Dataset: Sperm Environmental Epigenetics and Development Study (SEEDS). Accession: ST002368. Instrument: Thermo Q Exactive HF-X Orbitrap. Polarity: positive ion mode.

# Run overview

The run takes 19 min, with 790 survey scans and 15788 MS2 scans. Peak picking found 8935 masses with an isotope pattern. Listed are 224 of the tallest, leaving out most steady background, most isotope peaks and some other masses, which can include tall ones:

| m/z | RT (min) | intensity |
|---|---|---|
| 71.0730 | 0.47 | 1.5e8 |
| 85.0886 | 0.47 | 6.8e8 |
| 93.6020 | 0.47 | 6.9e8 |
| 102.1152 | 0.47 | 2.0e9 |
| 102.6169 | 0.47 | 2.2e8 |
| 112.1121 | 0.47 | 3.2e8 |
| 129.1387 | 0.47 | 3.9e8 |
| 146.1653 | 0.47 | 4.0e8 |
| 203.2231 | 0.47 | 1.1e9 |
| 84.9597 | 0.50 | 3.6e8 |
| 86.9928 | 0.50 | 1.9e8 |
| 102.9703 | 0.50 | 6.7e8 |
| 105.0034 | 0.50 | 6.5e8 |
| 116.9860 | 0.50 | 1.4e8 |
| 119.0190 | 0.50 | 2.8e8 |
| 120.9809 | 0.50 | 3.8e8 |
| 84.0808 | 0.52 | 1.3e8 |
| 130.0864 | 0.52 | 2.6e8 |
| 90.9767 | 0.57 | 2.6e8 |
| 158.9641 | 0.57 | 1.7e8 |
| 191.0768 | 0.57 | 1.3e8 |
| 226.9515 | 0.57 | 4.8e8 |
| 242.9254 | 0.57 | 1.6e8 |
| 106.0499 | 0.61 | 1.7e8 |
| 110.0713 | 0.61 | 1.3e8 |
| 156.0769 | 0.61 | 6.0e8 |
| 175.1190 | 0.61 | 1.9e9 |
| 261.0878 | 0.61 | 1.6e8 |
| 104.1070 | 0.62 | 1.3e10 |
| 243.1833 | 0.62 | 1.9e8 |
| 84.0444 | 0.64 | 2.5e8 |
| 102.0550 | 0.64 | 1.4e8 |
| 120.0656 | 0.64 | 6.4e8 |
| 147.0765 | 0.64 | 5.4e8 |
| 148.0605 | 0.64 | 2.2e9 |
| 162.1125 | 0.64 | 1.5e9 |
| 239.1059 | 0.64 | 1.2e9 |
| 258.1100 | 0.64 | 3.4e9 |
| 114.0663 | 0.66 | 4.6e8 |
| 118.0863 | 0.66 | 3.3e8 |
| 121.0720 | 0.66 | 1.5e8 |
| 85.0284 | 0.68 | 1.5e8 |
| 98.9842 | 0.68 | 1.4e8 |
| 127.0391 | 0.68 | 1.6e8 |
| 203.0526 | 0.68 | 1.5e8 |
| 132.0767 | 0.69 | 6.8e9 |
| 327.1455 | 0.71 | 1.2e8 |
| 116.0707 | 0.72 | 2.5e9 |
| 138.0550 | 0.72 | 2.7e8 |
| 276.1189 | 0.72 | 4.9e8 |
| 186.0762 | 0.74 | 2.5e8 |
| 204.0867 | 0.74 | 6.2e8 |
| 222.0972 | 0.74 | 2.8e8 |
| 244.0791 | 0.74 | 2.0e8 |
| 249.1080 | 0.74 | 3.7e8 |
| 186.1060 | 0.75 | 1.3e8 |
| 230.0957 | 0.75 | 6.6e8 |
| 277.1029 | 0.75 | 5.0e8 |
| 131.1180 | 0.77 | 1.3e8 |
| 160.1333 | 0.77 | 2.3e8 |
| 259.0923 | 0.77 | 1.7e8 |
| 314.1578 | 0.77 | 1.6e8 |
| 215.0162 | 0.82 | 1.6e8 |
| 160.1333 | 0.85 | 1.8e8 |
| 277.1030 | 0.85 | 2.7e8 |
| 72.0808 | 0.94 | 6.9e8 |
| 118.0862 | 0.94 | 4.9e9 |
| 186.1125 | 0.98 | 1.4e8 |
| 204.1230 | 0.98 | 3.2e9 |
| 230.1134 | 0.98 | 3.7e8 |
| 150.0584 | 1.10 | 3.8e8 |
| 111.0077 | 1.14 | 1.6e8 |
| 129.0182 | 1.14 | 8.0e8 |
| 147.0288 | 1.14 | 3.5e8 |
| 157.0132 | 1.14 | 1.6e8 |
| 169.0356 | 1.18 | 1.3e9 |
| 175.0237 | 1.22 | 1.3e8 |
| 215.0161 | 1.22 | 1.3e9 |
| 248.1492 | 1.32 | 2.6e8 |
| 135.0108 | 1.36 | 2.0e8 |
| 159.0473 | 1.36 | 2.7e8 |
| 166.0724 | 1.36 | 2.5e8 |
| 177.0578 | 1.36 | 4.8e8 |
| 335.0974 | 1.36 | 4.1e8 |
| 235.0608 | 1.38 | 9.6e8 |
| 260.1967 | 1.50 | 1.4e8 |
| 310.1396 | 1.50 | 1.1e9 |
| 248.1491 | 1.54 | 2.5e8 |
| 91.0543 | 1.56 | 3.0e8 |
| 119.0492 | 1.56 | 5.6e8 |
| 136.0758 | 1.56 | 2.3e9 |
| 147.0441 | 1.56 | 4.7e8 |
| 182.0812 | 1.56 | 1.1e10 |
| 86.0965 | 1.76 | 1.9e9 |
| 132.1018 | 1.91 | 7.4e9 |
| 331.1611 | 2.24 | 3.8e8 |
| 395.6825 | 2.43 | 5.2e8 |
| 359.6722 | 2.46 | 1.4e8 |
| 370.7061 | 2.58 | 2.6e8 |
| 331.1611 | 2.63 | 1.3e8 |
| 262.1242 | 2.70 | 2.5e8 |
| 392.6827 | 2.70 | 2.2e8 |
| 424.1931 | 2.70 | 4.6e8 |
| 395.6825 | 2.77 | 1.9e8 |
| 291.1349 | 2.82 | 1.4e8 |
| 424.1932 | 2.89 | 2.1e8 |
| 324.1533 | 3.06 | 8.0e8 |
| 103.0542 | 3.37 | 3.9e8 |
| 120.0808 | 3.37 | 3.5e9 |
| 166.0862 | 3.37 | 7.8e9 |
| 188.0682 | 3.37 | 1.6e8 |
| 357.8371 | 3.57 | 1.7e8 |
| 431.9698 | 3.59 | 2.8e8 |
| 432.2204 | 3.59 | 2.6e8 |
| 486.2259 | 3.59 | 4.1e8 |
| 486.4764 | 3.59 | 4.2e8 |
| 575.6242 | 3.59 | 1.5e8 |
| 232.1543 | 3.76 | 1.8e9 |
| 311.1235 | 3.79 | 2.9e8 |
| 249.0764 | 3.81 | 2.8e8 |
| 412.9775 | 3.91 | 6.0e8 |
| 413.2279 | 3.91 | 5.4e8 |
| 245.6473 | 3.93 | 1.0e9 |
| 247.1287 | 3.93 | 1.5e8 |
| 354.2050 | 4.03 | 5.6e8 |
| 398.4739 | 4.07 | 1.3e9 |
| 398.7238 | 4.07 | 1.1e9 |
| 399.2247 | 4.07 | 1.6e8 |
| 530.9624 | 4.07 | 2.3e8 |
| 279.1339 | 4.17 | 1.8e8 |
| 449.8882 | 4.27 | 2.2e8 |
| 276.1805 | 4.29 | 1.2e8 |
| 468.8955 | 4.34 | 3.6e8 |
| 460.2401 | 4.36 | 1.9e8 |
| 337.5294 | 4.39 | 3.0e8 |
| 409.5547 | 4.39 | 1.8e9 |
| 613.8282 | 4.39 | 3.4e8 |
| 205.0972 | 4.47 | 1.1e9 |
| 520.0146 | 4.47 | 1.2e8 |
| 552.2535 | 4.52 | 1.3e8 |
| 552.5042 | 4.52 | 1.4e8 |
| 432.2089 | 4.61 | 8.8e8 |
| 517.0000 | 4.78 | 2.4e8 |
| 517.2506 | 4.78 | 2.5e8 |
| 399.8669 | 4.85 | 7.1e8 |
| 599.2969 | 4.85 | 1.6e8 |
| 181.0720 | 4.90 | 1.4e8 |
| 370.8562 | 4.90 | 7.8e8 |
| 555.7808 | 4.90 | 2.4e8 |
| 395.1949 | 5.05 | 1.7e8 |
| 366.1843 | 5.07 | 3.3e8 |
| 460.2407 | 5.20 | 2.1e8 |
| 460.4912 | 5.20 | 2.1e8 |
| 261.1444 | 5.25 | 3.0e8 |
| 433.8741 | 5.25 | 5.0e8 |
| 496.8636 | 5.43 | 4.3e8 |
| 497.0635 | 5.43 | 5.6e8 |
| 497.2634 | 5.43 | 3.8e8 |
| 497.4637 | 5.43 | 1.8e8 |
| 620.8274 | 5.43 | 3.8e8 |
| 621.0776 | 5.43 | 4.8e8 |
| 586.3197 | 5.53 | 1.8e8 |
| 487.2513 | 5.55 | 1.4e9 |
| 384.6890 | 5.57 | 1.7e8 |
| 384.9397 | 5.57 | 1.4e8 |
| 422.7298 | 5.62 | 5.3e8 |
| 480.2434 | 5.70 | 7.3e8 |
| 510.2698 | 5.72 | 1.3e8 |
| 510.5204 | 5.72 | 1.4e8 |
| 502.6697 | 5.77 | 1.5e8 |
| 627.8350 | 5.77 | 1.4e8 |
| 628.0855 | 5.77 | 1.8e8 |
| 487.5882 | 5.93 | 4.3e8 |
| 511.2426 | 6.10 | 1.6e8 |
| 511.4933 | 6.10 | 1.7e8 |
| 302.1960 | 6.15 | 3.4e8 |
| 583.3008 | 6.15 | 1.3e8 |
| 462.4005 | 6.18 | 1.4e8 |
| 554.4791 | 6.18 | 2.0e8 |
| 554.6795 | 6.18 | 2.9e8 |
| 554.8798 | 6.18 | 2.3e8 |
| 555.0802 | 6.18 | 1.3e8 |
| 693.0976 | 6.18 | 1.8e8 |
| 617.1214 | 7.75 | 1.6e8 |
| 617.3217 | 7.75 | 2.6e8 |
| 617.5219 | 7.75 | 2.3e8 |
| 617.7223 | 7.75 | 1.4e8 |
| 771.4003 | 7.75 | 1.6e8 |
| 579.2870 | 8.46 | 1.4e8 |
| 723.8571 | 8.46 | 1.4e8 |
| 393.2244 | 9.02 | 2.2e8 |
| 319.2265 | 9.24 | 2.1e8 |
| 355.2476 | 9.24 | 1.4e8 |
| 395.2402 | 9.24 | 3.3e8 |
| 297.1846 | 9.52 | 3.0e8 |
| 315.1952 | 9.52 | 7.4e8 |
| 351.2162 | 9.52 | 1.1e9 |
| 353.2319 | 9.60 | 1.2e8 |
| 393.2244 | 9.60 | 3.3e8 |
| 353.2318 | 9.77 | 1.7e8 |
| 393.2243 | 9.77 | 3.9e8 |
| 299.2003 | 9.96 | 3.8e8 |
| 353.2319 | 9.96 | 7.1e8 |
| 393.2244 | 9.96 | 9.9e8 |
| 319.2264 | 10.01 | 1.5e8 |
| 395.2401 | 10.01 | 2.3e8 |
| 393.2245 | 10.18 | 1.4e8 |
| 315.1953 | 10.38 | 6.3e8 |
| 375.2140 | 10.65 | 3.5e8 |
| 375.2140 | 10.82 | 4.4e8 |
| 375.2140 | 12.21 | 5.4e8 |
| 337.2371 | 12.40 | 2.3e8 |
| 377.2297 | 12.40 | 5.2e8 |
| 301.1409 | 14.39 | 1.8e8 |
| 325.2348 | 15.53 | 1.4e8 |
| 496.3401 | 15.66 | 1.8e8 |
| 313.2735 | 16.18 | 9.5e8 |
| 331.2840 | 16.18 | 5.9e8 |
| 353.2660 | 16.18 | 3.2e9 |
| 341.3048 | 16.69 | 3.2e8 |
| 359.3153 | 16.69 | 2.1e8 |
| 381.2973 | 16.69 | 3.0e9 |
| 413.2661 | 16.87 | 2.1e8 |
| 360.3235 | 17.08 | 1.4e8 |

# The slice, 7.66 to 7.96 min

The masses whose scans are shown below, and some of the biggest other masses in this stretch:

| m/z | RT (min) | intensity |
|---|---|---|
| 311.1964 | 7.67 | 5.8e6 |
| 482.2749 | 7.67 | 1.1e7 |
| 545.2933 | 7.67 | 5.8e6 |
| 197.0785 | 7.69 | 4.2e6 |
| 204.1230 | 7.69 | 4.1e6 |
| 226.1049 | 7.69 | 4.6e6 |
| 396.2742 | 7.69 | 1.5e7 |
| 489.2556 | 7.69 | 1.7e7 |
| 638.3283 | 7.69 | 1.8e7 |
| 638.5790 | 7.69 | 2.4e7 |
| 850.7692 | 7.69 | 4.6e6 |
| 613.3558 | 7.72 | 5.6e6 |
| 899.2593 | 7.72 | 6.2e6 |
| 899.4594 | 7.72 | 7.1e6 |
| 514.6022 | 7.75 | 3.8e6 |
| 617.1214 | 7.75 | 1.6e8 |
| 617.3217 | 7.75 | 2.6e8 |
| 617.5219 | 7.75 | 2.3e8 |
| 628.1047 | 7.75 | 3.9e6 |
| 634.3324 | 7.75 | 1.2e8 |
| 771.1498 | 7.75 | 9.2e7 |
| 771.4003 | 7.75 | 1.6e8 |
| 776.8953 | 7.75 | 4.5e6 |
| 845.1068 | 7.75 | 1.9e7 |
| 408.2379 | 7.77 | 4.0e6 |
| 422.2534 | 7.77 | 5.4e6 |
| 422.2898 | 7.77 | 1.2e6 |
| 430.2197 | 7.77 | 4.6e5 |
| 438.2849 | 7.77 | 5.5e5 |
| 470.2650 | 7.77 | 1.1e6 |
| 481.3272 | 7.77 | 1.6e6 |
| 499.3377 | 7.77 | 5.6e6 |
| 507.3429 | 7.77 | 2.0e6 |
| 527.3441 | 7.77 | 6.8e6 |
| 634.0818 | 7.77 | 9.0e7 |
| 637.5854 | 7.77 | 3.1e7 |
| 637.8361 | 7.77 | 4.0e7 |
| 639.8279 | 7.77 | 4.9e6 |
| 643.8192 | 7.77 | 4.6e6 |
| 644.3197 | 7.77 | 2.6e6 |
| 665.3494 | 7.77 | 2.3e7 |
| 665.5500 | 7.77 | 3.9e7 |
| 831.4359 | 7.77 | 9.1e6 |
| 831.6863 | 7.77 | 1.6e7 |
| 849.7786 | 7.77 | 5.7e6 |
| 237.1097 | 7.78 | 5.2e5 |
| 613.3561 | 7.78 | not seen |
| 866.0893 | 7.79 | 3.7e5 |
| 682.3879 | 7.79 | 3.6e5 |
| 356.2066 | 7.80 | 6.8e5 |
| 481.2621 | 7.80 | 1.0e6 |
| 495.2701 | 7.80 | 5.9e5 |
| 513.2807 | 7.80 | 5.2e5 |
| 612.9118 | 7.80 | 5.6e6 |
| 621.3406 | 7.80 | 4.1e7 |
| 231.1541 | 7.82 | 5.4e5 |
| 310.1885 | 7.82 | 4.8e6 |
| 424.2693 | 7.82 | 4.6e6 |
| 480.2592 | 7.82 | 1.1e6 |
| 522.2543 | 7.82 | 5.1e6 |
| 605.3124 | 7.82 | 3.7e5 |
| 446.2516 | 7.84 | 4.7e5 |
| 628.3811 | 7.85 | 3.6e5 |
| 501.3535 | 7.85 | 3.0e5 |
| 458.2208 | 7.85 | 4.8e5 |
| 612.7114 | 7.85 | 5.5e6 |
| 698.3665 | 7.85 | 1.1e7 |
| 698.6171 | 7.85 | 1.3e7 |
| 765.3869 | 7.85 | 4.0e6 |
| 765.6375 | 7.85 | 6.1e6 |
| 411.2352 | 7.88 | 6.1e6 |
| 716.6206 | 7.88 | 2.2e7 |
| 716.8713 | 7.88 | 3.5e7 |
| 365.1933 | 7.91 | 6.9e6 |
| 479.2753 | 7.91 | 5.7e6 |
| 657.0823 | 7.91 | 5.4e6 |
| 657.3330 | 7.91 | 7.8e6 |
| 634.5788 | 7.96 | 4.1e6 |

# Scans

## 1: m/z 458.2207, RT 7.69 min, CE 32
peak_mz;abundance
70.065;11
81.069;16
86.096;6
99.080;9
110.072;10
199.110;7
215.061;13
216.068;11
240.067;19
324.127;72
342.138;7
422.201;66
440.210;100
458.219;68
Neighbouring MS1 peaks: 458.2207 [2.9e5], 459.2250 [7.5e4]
Mass differences fit H2O to 440.210, 2 H2O to 422.201. By mass alone: 99.080 C6H11O+, 81.069 C6H9+, 70.065 C4H8N+. Formula candidates: C25H33ClN3O3+ 0.35.

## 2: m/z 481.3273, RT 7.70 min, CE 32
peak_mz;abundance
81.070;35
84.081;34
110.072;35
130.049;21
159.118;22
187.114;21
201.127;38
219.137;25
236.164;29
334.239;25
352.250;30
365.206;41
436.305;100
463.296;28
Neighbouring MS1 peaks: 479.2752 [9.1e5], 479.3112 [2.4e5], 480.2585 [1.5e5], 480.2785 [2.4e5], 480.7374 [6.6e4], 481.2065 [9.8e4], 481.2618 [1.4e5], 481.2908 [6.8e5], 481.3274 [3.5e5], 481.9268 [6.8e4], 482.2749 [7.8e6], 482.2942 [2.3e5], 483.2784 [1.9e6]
The ion is C26H45N2O6+. A better scan would help confirm this. Estimated probability 0.95. The spectrum may be mixed.
Assigned peaks: 81.070 C6H9+; 84.081 C5H10N+; 130.049 C5H8NO3+; 159.118 C12H15+; 201.127 C14H17O+; 236.164 C14H22NO2+; 352.250 C23H32N2O+•; 436.305 C25H42NO5+

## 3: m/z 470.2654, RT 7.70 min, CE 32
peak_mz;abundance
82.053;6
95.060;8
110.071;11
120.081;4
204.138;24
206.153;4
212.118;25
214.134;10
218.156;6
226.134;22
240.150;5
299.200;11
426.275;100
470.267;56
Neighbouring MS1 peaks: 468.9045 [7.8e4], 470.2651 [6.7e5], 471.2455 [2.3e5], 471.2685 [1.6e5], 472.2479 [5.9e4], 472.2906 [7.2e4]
Tentative composition C26H36N3O5+. Estimated probability 0.82.
Assigned peaks: 95.060 C5H7N2+; 110.071 C5H8N3+; 120.081 C8H10N+; 204.138 C13H18NO+; 206.153 C13H20NO+; 212.118 C13H14N3+; 214.134 C13H16N3+; 226.134 C14H16N3+; 240.150 C15H18N3+; 299.200 C20H27O2+; 426.275 C25H36N3O3+; 470.267 C26H36N3O5+ precursor

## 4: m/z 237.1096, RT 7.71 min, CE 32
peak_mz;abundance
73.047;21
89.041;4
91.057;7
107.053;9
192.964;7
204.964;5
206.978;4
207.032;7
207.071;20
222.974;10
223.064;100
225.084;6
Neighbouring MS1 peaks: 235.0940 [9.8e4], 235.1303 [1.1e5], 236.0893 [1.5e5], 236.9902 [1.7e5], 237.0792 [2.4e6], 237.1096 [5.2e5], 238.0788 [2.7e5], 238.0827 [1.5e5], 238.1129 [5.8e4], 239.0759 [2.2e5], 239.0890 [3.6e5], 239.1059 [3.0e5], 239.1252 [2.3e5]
Likely siloxane background ion. Estimated probability 0.95. The spectrum may be mixed.

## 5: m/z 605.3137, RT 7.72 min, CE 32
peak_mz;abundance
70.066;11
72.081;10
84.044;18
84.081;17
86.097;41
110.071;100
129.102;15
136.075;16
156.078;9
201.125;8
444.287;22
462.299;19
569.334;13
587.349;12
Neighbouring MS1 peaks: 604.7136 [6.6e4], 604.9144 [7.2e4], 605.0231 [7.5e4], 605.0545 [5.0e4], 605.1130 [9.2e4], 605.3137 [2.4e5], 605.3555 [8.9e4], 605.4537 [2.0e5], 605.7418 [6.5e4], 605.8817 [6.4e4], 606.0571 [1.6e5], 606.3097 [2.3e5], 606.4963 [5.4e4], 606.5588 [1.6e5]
Tentative composition C25H45N6O11+. The call may need more than this one scan. Estimated probability 0.60. The spectrum may be mixed.
Assigned peaks: 70.066 C4H8N+; 72.081 C4H10N+; 84.044 C4H6NO+; 84.081 C5H10N+; 86.097 C5H12N+; 110.071 C5H8N3+; 129.102 C6H13N2O+; 136.075 C6H8N4+•

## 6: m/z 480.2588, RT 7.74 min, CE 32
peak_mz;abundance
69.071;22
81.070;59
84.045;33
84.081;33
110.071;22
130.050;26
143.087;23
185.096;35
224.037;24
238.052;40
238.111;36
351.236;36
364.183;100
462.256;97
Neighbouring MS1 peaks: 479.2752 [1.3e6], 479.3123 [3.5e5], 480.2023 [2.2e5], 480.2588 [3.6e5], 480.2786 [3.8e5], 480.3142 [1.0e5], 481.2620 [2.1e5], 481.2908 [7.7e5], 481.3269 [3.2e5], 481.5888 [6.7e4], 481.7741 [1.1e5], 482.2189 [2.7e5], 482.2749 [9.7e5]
Tentative composition C25H38NO8+. The spectrum may be mixed.

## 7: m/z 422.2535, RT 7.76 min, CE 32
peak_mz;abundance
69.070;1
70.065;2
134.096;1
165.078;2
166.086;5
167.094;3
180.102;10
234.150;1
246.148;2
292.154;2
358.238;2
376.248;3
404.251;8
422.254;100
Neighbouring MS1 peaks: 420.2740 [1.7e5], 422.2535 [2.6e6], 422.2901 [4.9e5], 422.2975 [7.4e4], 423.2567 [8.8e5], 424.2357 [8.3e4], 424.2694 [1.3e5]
Tentative composition C23H36NO6+. Estimated probability 0.59.
Assigned peaks: 69.070 C5H9+; 70.065 C4H8N+; 134.096 C9H12N+; 165.078 C9H11NO2+•; 166.086 C9H12NO2+; 167.094 C9H13NO2+•; 180.102 C10H14NO2+; 234.150 C14H20NO2+; 246.148 C15H20NO2+; 292.154 C16H22NO4+; 358.238 C22H32NO3+; 376.248 C22H34NO4+; 422.254 C23H36NO6+ precursor

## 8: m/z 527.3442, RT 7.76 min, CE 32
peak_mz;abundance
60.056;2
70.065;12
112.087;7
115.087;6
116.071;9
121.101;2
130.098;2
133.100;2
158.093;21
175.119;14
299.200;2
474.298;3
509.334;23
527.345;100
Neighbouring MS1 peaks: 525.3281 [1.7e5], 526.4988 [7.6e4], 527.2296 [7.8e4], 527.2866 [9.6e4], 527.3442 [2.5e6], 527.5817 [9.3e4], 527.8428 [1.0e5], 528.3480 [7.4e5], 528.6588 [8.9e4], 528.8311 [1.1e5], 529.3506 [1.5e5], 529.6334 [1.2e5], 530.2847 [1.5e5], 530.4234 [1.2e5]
C26H47N4O7+; most likely C26H46N4O7 as [M+H]+. No structure assigned. Estimated probability 0.96.
Assigned peaks: 70.065 C4H8N+; 112.087 C5H10N3+; 115.087 C5H11N2O+; 116.071 C5H10NO2+; 121.101 C9H13+; 130.098 C5H12N3O+; 158.093 C6H12N3O2+; 175.119 C6H15N4O2+; 474.298 C26H40N3O5+; 509.334 C26H45N4O6+; 527.345 C26H47N4O7+ precursor

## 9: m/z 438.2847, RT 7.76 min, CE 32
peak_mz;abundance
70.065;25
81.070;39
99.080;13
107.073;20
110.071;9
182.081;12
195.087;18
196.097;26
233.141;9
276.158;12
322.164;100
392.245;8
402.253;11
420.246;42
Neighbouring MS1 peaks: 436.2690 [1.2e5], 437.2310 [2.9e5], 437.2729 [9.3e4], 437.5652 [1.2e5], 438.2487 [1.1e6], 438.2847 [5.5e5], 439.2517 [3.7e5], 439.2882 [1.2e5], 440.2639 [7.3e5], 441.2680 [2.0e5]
Tentative composition C24H40NO6+. A better scan would help confirm this. The spectrum may be mixed.

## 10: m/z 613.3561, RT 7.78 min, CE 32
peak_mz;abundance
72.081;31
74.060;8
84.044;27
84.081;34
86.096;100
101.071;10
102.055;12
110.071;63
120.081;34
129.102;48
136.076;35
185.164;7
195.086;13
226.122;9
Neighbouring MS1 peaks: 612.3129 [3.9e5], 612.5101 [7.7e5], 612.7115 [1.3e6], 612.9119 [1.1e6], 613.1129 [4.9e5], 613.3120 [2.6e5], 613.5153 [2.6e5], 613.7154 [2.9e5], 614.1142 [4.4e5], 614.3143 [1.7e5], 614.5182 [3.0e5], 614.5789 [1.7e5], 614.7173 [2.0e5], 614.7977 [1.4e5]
C28H49N6O9+; most likely C28H48N6O9 as [M+H]+. No structure assigned. A better scan would help confirm this. Estimated probability 0.73.
Assigned peaks: 72.081 C4H10N+; 74.060 C3H8NO+; 84.044 C4H6NO+; 84.081 C5H10N+; 86.096 C5H12N+; 101.071 C4H9N2O+; 102.055 C4H8NO2+; 110.071 C5H8N3+; 120.081 C8H10N+; 129.102 C6H13N2O+; 136.076 C8H10NO+; 195.086 C7H15O6+

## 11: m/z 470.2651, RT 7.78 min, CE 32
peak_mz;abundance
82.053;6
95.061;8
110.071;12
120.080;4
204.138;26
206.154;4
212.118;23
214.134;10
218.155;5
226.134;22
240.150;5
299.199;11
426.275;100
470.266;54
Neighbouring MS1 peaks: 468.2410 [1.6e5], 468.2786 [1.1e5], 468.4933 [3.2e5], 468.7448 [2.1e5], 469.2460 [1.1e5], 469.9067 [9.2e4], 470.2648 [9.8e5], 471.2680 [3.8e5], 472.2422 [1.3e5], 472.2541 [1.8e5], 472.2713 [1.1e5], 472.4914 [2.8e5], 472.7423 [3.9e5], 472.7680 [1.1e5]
Tentative composition C26H36N3O5+. Estimated probability 0.82.
Assigned peaks: 95.061 C5H7N2+; 110.071 C5H8N3+; 120.080 C8H10N+; 204.138 C13H18NO+; 206.154 C13H20NO+; 212.118 C13H14N3+; 214.134 C13H16N3+; 226.134 C14H16N3+; 240.150 C15H18N3+; 299.199 C18H25N3O+•; 426.275 C25H36N3O3+; 470.266 C26H36N3O5+ precursor

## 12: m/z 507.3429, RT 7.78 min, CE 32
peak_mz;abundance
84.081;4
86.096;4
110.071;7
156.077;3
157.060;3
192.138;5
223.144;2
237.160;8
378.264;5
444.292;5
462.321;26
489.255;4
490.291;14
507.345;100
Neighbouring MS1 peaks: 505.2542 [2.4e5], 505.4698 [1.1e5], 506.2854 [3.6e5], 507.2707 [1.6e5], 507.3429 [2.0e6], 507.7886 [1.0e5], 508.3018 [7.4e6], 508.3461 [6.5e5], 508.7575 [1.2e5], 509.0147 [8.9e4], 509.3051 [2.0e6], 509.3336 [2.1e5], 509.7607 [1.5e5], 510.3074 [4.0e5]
Mass differences fit CH3NO to 462.321. By mass alone: 156.077 C6H10N3O2+, 110.071 C5H8N3+, 86.096 C5H12N+, 84.081 C5H10N+.

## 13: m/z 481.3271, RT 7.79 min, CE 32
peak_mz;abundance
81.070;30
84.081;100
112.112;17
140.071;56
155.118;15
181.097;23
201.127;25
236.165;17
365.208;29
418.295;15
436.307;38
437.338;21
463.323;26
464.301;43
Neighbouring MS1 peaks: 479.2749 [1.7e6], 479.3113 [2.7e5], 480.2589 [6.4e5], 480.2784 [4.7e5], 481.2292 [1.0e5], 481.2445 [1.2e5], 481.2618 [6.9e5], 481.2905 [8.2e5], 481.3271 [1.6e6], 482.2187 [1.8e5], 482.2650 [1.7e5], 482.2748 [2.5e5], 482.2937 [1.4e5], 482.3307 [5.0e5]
Tentative composition C26H45N2O6+. Estimated probability 0.76. The spectrum may be mixed.
Assigned peaks: 81.070 C6H9+; 84.081 C5H10N+; 112.112 C7H14N+; 140.071 C7H10NO2+; 155.118 C8H15N2O+; 181.097 C9H13N2O2+; 201.127 C14H17O+; 236.165 C14H22NO2+; 365.208 C19H29N2O5+; 418.295 C25H40NO4+; 436.307 C25H42NO5+; 437.338 C25H45N2O4+; 464.301 C26H42NO6+

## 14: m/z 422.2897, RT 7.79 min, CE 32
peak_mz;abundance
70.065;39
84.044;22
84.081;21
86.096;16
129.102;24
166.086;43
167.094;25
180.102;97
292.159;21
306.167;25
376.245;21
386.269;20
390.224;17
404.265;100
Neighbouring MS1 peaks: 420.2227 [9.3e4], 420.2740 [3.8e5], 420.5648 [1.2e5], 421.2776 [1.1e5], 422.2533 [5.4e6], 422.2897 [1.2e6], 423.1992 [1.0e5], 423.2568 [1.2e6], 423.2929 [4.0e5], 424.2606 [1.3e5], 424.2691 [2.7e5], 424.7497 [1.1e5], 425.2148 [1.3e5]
Tentative composition C24H40NO5+. A better scan would help confirm this. Estimated probability 0.86. The spectrum may be mixed.
Assigned peaks: 70.065 C4H8N+; 84.044 C4H6NO+; 84.081 C5H10N+; 86.096 C5H12N+; 166.086 C9H12NO2+; 167.094 C9H13NO2+•; 180.102 C10H14NO2+; 386.269 C24H36NO3+

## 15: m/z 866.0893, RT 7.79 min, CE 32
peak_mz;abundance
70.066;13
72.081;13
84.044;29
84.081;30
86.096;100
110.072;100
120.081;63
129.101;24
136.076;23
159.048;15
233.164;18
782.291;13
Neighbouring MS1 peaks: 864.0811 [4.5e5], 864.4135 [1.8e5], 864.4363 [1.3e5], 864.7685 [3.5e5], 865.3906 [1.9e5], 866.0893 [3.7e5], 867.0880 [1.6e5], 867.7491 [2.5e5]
By mass alone: 136.076 C8H10NO+, 120.081 C8H10N+, 110.072 C5H8N3+, 86.096 C5H12N+, 84.081 C5H10N+, 84.044 C4H6NO+, 72.081 C4H10N+.

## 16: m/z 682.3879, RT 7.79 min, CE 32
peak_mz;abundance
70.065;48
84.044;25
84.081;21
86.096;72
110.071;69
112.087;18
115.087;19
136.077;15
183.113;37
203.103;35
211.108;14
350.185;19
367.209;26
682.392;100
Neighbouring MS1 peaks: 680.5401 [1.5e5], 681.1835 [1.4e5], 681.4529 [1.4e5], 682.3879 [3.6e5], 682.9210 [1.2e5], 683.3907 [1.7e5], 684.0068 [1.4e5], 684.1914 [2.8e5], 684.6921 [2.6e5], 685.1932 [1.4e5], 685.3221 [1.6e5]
C30H52N9O9+; most likely C30H51N9O9 as [M+H]+. No structure assigned. Estimated probability 0.94. Class: Polypeptides.
Assigned peaks: 70.065 C4H8N+; 84.044 C4H6NO+; 84.081 C5H10N+; 86.096 C5H12N+; 110.071 C5H8N3+; 112.087 C5H10N3+; 115.087 C5H11N2O+; 136.077 C8H10NO+; 183.113 C9H15N2O2+; 203.103 C8H15N2O4+; 211.108 C10H15N2O3+; 367.209 C16H27N6O4+; 682.392 C30H52N9O9+ precursor
Chance of each structure for C30H51N9O9 [M+H]+: CCC(C)C(NC(=O)C(CCCNC(=N)N)NC(=O)C(NC(=O)C1CCC(=O)N1)C(C)C)C(=O)N1CCCC1C(=O)NC(CO)C(=O)O (in silico): 0.13; none of these: 0.87

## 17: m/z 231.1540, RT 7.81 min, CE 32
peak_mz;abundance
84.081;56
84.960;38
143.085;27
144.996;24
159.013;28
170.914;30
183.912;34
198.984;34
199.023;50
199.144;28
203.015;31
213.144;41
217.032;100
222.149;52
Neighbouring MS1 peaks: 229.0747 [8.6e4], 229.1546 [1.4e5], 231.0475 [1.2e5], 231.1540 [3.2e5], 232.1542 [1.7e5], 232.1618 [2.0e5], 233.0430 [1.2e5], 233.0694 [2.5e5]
Mass differences fit H2O to 213.144. By mass alone: 84.081 C5H10N+.

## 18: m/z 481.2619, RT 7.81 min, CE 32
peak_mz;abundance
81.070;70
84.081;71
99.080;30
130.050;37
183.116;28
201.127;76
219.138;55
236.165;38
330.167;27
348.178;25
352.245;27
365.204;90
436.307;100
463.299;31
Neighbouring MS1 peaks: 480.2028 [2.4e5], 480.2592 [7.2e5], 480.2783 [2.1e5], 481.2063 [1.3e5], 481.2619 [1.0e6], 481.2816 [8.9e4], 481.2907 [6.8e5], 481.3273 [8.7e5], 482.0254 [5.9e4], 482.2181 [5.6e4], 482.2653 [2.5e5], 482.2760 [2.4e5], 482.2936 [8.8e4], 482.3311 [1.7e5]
By mass alone: 130.050 C5H8NO3+, 99.080 C6H11O+, 84.081 C5H10N+, 81.070 C6H9+. The spectrum may be mixed.

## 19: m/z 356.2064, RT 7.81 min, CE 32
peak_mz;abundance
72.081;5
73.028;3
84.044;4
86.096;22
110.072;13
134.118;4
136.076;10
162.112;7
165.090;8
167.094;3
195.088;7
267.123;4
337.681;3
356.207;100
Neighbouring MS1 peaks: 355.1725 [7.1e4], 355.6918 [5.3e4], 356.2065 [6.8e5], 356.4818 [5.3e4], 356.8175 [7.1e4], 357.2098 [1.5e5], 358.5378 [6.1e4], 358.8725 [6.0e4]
By mass alone: 162.112 C7H16NO3+, 136.076 C8H10NO+, 134.118 C6H16NO2+, 110.072 C5H8N3+, 86.096 C5H12N+, 84.044 C4H6NO+, 73.028 C3H5O2+, 72.081 C4H10N+.

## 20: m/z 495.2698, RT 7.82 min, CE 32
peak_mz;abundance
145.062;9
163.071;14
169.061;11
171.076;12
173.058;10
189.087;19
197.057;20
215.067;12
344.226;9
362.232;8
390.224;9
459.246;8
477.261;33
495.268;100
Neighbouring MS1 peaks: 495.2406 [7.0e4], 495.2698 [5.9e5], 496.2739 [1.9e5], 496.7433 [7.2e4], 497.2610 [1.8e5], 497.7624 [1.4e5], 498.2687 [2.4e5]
Mass differences fit H2O to 477.261. By mass alone: 171.076 C7H11N2O3+, 169.061 C7H9N2O3+.

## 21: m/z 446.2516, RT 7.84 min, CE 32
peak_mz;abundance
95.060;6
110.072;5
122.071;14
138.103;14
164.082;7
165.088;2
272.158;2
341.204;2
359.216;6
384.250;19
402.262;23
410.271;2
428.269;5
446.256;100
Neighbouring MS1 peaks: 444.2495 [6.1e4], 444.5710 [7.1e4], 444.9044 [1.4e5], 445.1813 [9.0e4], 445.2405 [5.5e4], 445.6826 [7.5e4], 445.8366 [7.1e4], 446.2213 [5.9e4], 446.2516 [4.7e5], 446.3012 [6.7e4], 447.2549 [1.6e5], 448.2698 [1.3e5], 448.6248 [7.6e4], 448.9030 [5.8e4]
Mass differences fit CO2 to 402.262. By mass alone: 138.103 C7H12N3+, 122.071 C6H8N3+, 110.072 C5H8N3+, 95.060 C5H7N2+.

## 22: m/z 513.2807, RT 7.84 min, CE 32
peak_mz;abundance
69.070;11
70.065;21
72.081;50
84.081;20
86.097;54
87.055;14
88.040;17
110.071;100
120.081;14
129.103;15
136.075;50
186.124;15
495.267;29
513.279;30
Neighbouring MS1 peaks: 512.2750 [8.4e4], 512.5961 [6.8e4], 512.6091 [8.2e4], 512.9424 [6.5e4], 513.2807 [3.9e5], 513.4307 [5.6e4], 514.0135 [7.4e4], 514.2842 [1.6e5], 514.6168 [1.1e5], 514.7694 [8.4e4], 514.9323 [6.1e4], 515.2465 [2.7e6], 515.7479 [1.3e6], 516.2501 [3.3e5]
Tentative composition C26H37N6O5+. The call may need more than this one scan. Estimated probability 0.54. The spectrum may be mixed.
Assigned peaks: 69.070 C5H9+; 70.065 C4H8N+; 72.081 C4H10N+; 84.081 C5H10N+; 86.097 C5H12N+; 87.055 C3H7N2O+; 88.040 C3H6NO2+; 110.071 C5H8N3+; 120.081 C8H10N+; 136.075 C8H10NO+; 186.124 C8H16N3O2+; 513.279 C26H37N6O5+ precursor
Chance of each structure for C26H36N6O5 [M+H]+: Angiotensin I/II (5-8), CCC(C)C(N)C(=O)NC(Cc1cnc[nH]1)C(=O)N1CCCC1C(=O)NC(Cc1ccccc1)C(=O)O: 0.24; none of these: 0.76

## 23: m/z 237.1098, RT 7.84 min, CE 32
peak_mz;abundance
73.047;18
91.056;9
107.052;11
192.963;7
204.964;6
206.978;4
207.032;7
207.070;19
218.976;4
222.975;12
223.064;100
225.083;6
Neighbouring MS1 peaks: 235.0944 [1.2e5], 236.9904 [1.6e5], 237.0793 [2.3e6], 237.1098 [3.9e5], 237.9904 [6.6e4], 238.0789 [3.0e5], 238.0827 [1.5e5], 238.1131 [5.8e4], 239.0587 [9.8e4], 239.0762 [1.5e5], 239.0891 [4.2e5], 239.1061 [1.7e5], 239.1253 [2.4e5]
Likely siloxane background ion. Estimated probability 0.95. The spectrum may be mixed.

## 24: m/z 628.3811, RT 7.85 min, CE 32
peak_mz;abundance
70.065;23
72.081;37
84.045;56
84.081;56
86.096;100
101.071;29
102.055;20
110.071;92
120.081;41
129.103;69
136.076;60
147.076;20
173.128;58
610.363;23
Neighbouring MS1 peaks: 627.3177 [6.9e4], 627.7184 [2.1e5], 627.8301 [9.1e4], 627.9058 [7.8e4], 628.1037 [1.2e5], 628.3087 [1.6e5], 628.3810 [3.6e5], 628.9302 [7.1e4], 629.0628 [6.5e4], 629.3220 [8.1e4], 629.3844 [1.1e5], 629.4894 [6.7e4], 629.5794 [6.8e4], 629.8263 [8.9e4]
By mass alone: 173.128 C8H17N2O2+, 147.076 C5H11N2O3+, 136.076 C8H10NO+, 129.103 C6H13N2O+, 120.081 C8H10N+, 110.071 C5H8N3+, 102.055 C4H8NO2+, 101.071 C4H9N2O+, 86.096 C5H12N+, 84.081 C5H10N+, 84.045 C4H6NO+, 72.081 C4H10N+, 70.065 C4H8N+. Formula candidates: C31H54N3O10+ 0.47. The spectrum may be mixed.

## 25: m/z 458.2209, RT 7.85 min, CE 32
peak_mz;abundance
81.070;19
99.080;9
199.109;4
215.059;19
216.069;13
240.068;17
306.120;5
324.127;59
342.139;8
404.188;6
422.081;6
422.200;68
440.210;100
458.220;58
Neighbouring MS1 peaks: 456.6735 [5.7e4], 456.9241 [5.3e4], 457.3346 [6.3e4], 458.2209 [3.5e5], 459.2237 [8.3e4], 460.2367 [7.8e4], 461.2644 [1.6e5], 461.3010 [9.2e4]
Mass differences fit H2O to 440.210, 2 H2O to 422.200. By mass alone: 99.080 C6H11O+, 81.070 C6H9+.

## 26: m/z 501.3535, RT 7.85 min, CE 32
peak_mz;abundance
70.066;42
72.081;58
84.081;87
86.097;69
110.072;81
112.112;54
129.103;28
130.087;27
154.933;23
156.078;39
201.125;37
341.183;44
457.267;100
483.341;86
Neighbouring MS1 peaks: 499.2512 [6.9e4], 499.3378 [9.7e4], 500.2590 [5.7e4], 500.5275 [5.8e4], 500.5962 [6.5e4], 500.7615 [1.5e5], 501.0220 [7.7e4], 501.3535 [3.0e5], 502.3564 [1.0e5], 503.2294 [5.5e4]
By mass alone: 129.103 C6H13N2O+, 112.112 C7H14N+, 110.072 C5H8N3+, 86.097 C5H12N+, 84.081 C5H10N+, 72.081 C4H10N+.

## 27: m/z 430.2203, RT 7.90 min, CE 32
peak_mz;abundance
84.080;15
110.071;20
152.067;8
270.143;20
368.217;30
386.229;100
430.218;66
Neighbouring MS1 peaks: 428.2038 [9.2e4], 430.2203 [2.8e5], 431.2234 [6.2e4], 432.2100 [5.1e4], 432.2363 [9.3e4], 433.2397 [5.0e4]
C22H33NNaO6+; most likely C22H33NO6 as [M+Na]+. No structure assigned. Estimated probability 0.73.
Assigned peaks: 84.080 C5H10N+; 152.067 C6H11NNaO2+; 386.229 C21H33NNaO4+; 430.218 C22H33NNaO6+ precursor

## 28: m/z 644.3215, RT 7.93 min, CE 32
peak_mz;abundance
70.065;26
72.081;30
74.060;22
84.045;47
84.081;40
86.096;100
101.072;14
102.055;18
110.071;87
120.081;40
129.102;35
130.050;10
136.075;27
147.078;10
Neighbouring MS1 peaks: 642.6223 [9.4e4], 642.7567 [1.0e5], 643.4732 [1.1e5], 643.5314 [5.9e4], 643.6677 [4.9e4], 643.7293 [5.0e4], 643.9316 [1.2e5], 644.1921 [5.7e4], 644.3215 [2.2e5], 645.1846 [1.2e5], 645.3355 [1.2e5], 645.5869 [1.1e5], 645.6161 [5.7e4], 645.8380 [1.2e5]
By mass alone: 130.050 C5H8NO3+, 129.102 C6H13N2O+, 120.081 C8H10N+, 110.071 C5H8N3+, 102.055 C4H8NO2+, 86.096 C5H12N+, 84.081 C5H10N+, 84.045 C4H6NO+, 74.060 C3H8NO+, 72.081 C4H10N+, 70.065 C4H8N+. Formula candidates: C30H50N3O10S+ 0.12. The spectrum may be mixed.

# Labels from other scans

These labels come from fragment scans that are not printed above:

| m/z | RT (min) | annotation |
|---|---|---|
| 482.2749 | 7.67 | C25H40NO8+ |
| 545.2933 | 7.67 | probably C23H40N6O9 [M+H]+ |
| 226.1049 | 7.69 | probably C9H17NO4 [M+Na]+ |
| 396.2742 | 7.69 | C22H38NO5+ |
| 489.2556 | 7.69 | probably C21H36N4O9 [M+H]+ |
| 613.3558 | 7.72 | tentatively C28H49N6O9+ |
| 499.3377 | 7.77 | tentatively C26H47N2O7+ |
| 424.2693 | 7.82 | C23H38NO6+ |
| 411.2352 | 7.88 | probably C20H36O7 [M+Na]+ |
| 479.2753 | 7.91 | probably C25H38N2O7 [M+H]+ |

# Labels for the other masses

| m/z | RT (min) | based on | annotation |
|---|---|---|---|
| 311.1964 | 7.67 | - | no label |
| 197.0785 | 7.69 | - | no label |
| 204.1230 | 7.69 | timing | probably [M+H]+ of the molecule that gives 226.1049 (C9H17NO4) |
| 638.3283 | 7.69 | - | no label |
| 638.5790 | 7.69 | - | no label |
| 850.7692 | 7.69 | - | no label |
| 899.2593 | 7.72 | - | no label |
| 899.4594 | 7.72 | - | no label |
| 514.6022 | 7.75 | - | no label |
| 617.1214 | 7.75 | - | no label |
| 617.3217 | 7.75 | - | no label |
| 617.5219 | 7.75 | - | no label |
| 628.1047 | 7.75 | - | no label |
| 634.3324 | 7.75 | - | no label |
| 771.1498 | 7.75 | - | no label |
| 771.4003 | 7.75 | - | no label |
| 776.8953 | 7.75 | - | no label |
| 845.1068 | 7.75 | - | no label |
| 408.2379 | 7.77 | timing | probably [M+H]+ of the molecule that gives 430.2197 (C22H33NO6) |
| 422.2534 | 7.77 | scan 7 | tentatively C23H36NO6+ |
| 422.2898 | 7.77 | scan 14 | tentatively C24H40NO5+ (the spectrum may be mixed) |
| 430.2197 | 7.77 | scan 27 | probably C22H33NO6 [M+Na]+ |
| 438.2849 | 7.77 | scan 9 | tentatively C24H40NO6+ (the spectrum may be mixed) |
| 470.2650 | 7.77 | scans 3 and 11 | tentatively C26H36N3O5+ |
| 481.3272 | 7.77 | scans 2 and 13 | probably C26H45N2O6+ (the spectrum may be mixed) |
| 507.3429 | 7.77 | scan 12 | no label |
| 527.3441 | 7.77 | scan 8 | probably C26H46N4O7 [M+H]+ |
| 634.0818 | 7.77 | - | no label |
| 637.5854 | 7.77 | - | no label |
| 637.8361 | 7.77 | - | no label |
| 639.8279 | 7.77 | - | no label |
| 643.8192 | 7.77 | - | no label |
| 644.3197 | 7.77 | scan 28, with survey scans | probably an isotope peak of 643.8192 |
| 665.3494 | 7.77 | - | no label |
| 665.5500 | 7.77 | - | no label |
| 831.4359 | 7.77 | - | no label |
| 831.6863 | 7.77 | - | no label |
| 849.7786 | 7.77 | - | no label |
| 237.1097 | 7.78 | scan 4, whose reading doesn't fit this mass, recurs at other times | no label (perhaps background, or a peak's tail) |
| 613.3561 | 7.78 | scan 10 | probably C28H48N6O9 [M+H]+ (not in the survey scan, so doubtful) |
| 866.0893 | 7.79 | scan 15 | no label |
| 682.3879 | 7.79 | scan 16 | probably C30H51N9O9 [M+H]+ |
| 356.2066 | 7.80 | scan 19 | no label |
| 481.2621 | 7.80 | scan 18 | no label |
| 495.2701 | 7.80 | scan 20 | no label |
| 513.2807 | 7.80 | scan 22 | tentatively C26H37N6O5+ (the spectrum may be mixed) |
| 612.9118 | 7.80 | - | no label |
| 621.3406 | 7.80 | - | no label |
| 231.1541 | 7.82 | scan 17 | no label |
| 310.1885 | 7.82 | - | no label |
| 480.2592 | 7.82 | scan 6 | tentatively C25H38NO8+ (the spectrum may be mixed) |
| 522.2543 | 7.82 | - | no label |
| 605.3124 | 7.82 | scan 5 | tentatively C25H45N6O11+ (the spectrum may be mixed) |
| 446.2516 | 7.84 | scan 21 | no label |
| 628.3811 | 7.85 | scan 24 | no label |
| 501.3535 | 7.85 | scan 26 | no label |
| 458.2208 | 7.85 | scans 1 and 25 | no label |
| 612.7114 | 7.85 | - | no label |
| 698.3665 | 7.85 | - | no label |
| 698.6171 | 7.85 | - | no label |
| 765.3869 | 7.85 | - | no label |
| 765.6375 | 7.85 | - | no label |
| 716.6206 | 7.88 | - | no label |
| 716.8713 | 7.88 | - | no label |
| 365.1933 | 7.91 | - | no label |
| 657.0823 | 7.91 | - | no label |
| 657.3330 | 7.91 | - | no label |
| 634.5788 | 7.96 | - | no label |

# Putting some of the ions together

- At 7.69 min, 2 masses probably come from one molecule, C9H17NO4: 226.1049 [M+Na]+ and 204.1230 [M+H]+.
- At 7.77 min, 2 masses probably come from one molecule, C22H33NO6: 430.2197 [M+Na]+ and 408.2379 [M+H]+.